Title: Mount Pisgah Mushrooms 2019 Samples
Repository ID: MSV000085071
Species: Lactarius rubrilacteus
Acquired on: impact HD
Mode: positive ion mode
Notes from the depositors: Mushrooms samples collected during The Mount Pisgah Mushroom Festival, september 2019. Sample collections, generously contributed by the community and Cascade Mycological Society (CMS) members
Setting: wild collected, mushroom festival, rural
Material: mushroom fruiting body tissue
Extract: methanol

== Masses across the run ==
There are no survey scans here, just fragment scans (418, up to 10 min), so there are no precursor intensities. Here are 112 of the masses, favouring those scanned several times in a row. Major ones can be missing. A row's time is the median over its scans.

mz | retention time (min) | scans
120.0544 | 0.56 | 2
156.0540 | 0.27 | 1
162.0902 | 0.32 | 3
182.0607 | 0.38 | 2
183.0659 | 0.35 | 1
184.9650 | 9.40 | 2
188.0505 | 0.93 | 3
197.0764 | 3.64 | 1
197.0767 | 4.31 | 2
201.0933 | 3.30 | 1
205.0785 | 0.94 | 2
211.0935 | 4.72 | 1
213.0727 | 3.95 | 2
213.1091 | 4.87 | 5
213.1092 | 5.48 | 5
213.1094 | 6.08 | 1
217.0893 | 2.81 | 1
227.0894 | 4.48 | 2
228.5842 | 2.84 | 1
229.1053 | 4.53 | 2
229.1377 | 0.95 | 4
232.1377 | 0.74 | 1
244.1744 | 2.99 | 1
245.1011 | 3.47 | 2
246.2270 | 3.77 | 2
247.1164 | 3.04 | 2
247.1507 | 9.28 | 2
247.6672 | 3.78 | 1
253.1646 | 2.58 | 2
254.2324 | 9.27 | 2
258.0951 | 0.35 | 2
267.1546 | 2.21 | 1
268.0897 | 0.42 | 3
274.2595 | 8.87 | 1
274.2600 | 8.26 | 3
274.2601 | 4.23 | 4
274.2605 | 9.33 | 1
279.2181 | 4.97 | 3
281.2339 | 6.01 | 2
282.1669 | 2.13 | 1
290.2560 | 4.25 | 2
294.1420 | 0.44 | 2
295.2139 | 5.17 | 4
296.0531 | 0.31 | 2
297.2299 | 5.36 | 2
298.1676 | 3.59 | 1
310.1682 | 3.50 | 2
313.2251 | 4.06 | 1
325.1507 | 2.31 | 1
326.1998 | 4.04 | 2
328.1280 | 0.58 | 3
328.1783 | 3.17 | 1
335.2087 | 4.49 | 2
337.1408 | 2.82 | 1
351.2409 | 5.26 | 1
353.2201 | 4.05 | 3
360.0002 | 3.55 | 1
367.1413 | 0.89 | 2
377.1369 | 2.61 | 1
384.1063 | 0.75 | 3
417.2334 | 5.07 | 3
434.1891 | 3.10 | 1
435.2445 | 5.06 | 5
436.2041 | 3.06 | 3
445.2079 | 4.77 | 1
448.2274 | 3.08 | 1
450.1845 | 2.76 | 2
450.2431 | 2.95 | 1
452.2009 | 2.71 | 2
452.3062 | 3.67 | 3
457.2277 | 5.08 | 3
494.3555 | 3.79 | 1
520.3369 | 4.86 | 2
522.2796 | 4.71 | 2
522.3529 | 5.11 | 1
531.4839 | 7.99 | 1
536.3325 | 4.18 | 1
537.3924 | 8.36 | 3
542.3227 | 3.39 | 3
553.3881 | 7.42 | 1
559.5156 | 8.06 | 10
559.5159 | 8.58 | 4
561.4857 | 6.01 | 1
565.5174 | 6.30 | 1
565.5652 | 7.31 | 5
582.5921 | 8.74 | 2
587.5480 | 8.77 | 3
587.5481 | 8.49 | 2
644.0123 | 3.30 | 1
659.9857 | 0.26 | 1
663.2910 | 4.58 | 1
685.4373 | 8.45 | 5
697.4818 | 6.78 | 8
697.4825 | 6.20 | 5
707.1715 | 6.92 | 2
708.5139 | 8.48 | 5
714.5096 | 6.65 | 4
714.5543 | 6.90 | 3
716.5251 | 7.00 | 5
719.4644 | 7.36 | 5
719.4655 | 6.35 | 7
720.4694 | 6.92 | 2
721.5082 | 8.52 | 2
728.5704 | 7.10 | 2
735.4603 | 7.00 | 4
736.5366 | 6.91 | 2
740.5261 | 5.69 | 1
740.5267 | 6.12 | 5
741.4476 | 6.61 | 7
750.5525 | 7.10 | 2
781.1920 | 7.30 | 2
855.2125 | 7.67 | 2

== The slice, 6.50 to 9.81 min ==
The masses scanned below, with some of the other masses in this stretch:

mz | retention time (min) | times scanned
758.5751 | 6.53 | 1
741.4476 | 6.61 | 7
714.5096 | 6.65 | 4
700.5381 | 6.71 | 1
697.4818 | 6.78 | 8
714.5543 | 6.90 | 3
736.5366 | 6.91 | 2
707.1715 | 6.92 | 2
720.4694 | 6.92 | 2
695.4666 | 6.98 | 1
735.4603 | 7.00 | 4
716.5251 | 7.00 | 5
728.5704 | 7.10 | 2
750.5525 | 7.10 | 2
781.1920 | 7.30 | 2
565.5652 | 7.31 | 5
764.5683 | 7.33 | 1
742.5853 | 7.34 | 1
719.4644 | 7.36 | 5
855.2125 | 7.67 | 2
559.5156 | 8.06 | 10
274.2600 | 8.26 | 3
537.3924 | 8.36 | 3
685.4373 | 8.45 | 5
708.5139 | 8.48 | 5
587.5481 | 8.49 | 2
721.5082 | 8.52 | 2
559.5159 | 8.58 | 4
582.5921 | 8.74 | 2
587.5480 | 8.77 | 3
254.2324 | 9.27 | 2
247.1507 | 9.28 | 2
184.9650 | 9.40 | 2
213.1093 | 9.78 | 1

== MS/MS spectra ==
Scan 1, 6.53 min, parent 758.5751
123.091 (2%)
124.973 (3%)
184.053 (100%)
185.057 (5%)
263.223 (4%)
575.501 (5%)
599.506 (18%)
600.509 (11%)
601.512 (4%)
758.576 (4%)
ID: Best ion formula, uncertain: C42H81NO8P+. This scan alone may not settle the call. (p = 0.54).
Peaks: 575.501 C37H67O4+ | 599.506 C39H67O4+ | 600.509 C35H71NO4P+ | 758.576 C42H81NO8P+ precursor

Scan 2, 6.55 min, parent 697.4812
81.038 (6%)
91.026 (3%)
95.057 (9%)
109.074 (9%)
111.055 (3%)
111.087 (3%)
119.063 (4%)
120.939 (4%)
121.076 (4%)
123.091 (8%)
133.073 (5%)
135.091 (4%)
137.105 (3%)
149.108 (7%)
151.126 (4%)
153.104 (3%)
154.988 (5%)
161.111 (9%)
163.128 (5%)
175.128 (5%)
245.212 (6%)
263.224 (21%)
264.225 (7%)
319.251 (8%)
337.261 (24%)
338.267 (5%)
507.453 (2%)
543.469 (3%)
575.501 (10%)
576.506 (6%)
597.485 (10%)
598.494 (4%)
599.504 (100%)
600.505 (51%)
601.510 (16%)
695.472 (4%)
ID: Likely formula C39H69O8P ([M+H]+, ion C39H70O8P+).

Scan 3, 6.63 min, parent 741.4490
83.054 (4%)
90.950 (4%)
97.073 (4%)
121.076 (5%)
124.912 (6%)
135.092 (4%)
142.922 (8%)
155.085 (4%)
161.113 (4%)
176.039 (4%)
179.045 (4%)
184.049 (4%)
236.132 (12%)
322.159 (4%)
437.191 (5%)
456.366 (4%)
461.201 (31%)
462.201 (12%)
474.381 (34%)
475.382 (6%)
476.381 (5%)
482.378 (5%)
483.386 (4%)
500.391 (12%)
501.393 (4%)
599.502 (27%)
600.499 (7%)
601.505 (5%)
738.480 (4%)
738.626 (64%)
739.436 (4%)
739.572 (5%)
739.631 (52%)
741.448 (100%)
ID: Small ions: 135.092 C8H11N2+, 121.076 C7H9N2+. No formula scored well. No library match.

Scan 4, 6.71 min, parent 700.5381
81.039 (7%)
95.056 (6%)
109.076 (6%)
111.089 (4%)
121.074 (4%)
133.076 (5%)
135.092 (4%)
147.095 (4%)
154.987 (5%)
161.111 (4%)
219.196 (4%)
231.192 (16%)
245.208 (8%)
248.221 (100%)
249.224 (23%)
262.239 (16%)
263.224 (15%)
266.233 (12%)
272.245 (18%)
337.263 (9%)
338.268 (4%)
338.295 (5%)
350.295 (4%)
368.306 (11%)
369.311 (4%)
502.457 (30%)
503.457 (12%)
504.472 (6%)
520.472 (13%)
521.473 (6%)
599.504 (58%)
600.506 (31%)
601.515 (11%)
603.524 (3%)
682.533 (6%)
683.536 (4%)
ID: Tentatively the lipid HexCer 33:2;O3 (C39H73NO9, [M+H]+). (p = 0.62).
Peaks: 248.221 C13H30NO3+ | 262.239 C14H32NO3+ | 263.224 C17H29NO+• | 368.306 C26H40O+• | 520.472 C33H62NO3+

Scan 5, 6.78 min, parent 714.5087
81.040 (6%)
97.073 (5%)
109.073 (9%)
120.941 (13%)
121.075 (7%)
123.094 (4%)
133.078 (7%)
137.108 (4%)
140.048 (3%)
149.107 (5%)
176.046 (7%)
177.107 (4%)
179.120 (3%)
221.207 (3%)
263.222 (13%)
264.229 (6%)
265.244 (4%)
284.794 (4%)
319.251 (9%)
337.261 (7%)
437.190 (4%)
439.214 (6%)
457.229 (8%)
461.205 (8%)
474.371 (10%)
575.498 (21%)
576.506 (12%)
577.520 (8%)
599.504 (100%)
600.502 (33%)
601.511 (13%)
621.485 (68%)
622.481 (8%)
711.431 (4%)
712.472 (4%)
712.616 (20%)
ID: Likely the lipid PE 34:3 (C39H72NO8P, [M+H]+). This scan alone may not settle the call. (p = 0.82).
Peaks: 263.222 C14H31O4+ | 474.371 C26H53NO4P+ | 577.520 C37H69O4+ | 621.485 C34H70O7P+ (C5H3NO lost) | 622.481 C33H69NO7P+ (C6H4O lost)

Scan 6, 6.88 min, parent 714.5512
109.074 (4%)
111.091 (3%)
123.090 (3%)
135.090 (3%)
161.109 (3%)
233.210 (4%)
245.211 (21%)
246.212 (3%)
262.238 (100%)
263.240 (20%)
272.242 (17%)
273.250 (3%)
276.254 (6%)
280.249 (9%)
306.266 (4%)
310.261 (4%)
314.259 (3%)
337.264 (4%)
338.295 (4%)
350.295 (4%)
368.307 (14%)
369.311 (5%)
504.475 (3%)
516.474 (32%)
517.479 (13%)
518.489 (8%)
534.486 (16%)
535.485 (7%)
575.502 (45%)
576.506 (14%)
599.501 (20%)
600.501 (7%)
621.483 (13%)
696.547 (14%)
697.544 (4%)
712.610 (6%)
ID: Tentatively the lipid HexCer 34:2;O3 (C40H75NO9, [M+H]+). (p = 0.52).
Peaks: 245.211 C14H29O3+ | 262.238 C14H32NO3+ | 276.254 C15H34NO3+ | 368.307 C26H40O+• | 534.486 C34H64NO3+ | 535.485 C38H63O+ | 575.502 C37H67O4+ | 599.501 C39H67O4+

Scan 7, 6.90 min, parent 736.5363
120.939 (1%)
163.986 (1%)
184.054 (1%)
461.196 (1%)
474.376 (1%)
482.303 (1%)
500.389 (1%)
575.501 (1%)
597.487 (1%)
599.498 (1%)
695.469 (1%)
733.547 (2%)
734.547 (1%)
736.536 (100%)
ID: Elutes with scan 6, and together they fit one molecule, C40H75NO9, as [M+H]+ there and [M+Na]+ here. The ion is then C40H75NNaO9+.

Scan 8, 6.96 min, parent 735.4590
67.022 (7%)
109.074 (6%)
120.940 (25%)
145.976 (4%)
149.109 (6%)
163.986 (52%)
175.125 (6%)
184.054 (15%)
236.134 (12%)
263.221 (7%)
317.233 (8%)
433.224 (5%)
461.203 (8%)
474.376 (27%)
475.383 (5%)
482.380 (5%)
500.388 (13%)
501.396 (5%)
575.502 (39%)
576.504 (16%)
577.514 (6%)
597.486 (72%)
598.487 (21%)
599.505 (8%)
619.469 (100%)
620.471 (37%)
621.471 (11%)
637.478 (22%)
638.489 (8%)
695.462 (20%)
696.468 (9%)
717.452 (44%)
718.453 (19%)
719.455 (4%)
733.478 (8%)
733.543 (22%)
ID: Best ion formula, uncertain: C39H69NaO9P+. This scan alone may not settle the call.

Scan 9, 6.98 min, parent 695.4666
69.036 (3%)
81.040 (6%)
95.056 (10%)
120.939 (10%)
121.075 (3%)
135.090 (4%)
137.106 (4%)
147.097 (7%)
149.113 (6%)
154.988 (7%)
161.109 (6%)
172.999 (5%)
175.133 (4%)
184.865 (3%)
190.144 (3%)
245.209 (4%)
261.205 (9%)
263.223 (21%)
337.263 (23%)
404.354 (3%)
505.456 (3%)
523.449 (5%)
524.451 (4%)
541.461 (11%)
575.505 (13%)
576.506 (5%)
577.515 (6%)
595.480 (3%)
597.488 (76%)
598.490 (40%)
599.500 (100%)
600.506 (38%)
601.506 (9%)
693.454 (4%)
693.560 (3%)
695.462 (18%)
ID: Likely the lipid PA 34:2 (C37H69O8P, [M+Na]+). This scan alone may not settle the call. (p = 0.77).
Peaks: 154.988 C6H4O3P+ | 261.205 C14H29O4+ | 597.488 C37H66NaO4+ (H3PO4 lost) | 598.490 C37H67NaO4+• | 599.500 C37H68NaO4+ (HO4P lost) | 695.462 C37H69NaO8P+ precursor

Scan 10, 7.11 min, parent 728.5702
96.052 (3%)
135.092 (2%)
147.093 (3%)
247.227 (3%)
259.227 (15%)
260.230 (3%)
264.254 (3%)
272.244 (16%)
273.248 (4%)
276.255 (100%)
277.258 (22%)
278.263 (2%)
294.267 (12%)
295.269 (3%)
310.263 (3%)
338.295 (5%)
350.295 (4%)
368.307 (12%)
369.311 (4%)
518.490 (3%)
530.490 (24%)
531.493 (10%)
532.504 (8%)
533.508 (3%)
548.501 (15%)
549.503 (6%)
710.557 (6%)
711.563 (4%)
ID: Likely the lipid HexCer 35:2;O3 (C41H77NO9, [M+H]+). This scan alone may not settle the call. (p = 0.70).
Peaks: 259.227 C15H31O3+ | 276.255 C15H34NO3+ | 368.307 C26H40O+• | 548.501 C35H66NO3+ | 710.557 C41H76NO8+ (H2O lost)

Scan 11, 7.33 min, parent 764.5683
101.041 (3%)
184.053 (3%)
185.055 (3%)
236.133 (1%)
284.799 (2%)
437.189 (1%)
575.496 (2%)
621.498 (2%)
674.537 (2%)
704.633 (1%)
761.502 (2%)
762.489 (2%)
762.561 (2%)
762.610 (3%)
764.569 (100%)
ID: Best ion formula, uncertain: C42H79NNaO9+. Another ion of the same compound would help confirm this.

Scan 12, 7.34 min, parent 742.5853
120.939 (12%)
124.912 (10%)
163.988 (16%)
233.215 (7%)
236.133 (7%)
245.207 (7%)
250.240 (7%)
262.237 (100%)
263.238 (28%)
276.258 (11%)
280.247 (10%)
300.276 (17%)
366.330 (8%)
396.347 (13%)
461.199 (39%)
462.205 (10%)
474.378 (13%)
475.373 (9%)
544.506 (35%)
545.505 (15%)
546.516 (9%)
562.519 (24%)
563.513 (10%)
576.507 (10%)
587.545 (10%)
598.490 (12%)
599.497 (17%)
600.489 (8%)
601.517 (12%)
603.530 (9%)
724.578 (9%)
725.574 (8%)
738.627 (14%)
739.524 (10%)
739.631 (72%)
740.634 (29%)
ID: Best ion formula, uncertain: C42H80NO9+.

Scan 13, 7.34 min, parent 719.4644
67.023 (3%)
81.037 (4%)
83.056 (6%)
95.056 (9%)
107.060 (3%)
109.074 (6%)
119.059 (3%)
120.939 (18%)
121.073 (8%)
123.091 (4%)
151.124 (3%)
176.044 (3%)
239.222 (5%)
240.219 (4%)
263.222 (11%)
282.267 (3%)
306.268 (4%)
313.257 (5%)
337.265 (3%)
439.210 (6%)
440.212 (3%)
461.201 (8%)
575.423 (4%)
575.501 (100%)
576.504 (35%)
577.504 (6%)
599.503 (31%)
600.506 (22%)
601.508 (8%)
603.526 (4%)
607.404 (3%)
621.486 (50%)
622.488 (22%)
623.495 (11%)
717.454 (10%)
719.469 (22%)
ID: Best ion formula, uncertain: C39H69NaO8P+. This scan alone may not settle the call.

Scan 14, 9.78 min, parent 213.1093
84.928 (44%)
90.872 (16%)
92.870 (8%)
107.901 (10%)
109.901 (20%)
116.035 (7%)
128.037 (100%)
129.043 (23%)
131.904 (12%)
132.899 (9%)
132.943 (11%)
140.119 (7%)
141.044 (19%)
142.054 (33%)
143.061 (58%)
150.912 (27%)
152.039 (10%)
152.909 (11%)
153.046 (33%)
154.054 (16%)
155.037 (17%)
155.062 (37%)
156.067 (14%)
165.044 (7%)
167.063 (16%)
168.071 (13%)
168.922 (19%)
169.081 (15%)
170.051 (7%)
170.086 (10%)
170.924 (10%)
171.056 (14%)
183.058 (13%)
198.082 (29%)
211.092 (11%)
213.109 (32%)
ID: No formula scored well. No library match.

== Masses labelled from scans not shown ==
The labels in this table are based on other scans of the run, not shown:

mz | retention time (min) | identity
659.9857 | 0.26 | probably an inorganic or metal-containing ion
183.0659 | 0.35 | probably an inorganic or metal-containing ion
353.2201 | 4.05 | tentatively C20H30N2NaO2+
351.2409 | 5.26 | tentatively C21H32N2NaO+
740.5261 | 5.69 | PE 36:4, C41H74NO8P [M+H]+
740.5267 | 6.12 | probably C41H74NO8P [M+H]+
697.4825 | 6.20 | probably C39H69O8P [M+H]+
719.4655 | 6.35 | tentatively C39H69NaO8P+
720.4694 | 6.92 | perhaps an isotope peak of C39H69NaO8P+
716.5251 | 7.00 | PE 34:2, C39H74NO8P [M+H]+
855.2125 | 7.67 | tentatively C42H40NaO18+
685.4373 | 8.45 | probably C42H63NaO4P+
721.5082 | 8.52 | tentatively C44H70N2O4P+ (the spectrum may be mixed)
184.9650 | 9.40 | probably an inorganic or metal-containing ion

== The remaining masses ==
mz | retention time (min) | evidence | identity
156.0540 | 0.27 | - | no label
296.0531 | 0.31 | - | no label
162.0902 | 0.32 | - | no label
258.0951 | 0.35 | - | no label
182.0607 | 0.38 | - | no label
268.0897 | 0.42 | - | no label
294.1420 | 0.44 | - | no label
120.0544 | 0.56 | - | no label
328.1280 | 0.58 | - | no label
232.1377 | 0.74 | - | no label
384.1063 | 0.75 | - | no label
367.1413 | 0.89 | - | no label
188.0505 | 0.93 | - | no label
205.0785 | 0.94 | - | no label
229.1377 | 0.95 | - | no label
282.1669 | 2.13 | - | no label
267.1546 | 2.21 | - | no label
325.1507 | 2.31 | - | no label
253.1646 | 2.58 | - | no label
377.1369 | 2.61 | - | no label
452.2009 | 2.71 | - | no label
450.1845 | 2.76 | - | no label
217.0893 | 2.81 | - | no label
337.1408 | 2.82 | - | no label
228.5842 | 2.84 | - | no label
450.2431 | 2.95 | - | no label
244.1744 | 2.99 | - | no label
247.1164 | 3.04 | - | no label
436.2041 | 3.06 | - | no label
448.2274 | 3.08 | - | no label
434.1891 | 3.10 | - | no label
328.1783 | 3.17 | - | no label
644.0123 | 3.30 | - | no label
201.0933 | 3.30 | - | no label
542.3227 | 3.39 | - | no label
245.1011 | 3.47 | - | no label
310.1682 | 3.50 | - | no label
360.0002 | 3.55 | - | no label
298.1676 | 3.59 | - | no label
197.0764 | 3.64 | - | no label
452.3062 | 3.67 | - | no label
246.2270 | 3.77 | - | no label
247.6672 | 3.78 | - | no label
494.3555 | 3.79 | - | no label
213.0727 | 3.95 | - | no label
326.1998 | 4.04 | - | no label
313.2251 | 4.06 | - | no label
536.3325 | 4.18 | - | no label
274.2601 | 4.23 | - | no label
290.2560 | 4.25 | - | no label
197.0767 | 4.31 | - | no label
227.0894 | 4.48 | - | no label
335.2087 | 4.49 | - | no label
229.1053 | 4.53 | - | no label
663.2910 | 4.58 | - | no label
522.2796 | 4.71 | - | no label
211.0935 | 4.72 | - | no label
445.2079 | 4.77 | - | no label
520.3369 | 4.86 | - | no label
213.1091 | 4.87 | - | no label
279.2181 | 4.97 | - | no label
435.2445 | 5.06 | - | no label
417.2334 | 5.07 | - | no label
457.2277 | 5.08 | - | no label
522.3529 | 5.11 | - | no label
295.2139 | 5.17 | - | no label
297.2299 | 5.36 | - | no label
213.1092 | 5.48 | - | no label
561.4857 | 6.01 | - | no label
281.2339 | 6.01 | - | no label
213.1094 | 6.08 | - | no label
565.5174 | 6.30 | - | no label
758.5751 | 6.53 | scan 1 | tentatively C42H81NO8P+
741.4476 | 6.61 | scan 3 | no label
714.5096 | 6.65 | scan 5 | likely PE 34:3, C39H72NO8P [M+H]+
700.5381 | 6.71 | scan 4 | tentatively HexCer 33:2;O3, C39H73NO9 [M+H]+
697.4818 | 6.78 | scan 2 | probably C39H69O8P [M+H]+
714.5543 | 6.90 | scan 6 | tentatively HexCer 34:2;O3, C40H75NO9 [M+H]+
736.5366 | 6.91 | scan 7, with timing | probably [M+Na]+ of the molecule that gives 714.5543 (tentatively HexCer 34:2;O3)
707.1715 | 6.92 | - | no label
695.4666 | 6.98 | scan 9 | likely PA 34:2, C37H69O8P [M+Na]+
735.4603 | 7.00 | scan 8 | tentatively C39H69NaO9P+
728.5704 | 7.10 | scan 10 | likely HexCer 35:2;O3, C41H77NO9 [M+H]+
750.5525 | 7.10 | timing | probably [M+Na]+ of the molecule that gives 728.5704 (likely HexCer 35:2;O3)
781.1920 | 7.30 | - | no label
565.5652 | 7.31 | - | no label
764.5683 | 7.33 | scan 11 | tentatively C42H79NNaO9+
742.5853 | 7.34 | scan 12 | tentatively C42H80NO9+
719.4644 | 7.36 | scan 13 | tentatively C39H69NaO8P+
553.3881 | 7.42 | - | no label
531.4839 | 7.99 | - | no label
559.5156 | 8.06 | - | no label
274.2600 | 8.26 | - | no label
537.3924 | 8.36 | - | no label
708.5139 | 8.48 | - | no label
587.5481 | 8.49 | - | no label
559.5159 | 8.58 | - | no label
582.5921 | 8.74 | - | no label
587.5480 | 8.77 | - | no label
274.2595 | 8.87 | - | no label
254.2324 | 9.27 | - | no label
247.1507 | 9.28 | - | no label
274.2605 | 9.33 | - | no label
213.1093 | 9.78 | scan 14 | no label

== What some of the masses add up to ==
- At 6.90 min, 2 masses probably come from one molecule, tentatively HexCer 34:2;O3 (C40H75NO9): 714.5543 [M+H]+ and 736.5366 [M+Na]+.
- At 7.10 min, 2 masses probably come from one molecule, likely HexCer 35:2;O3 (C41H77NO9): 728.5704 [M+H]+ and 750.5525 [M+Na]+.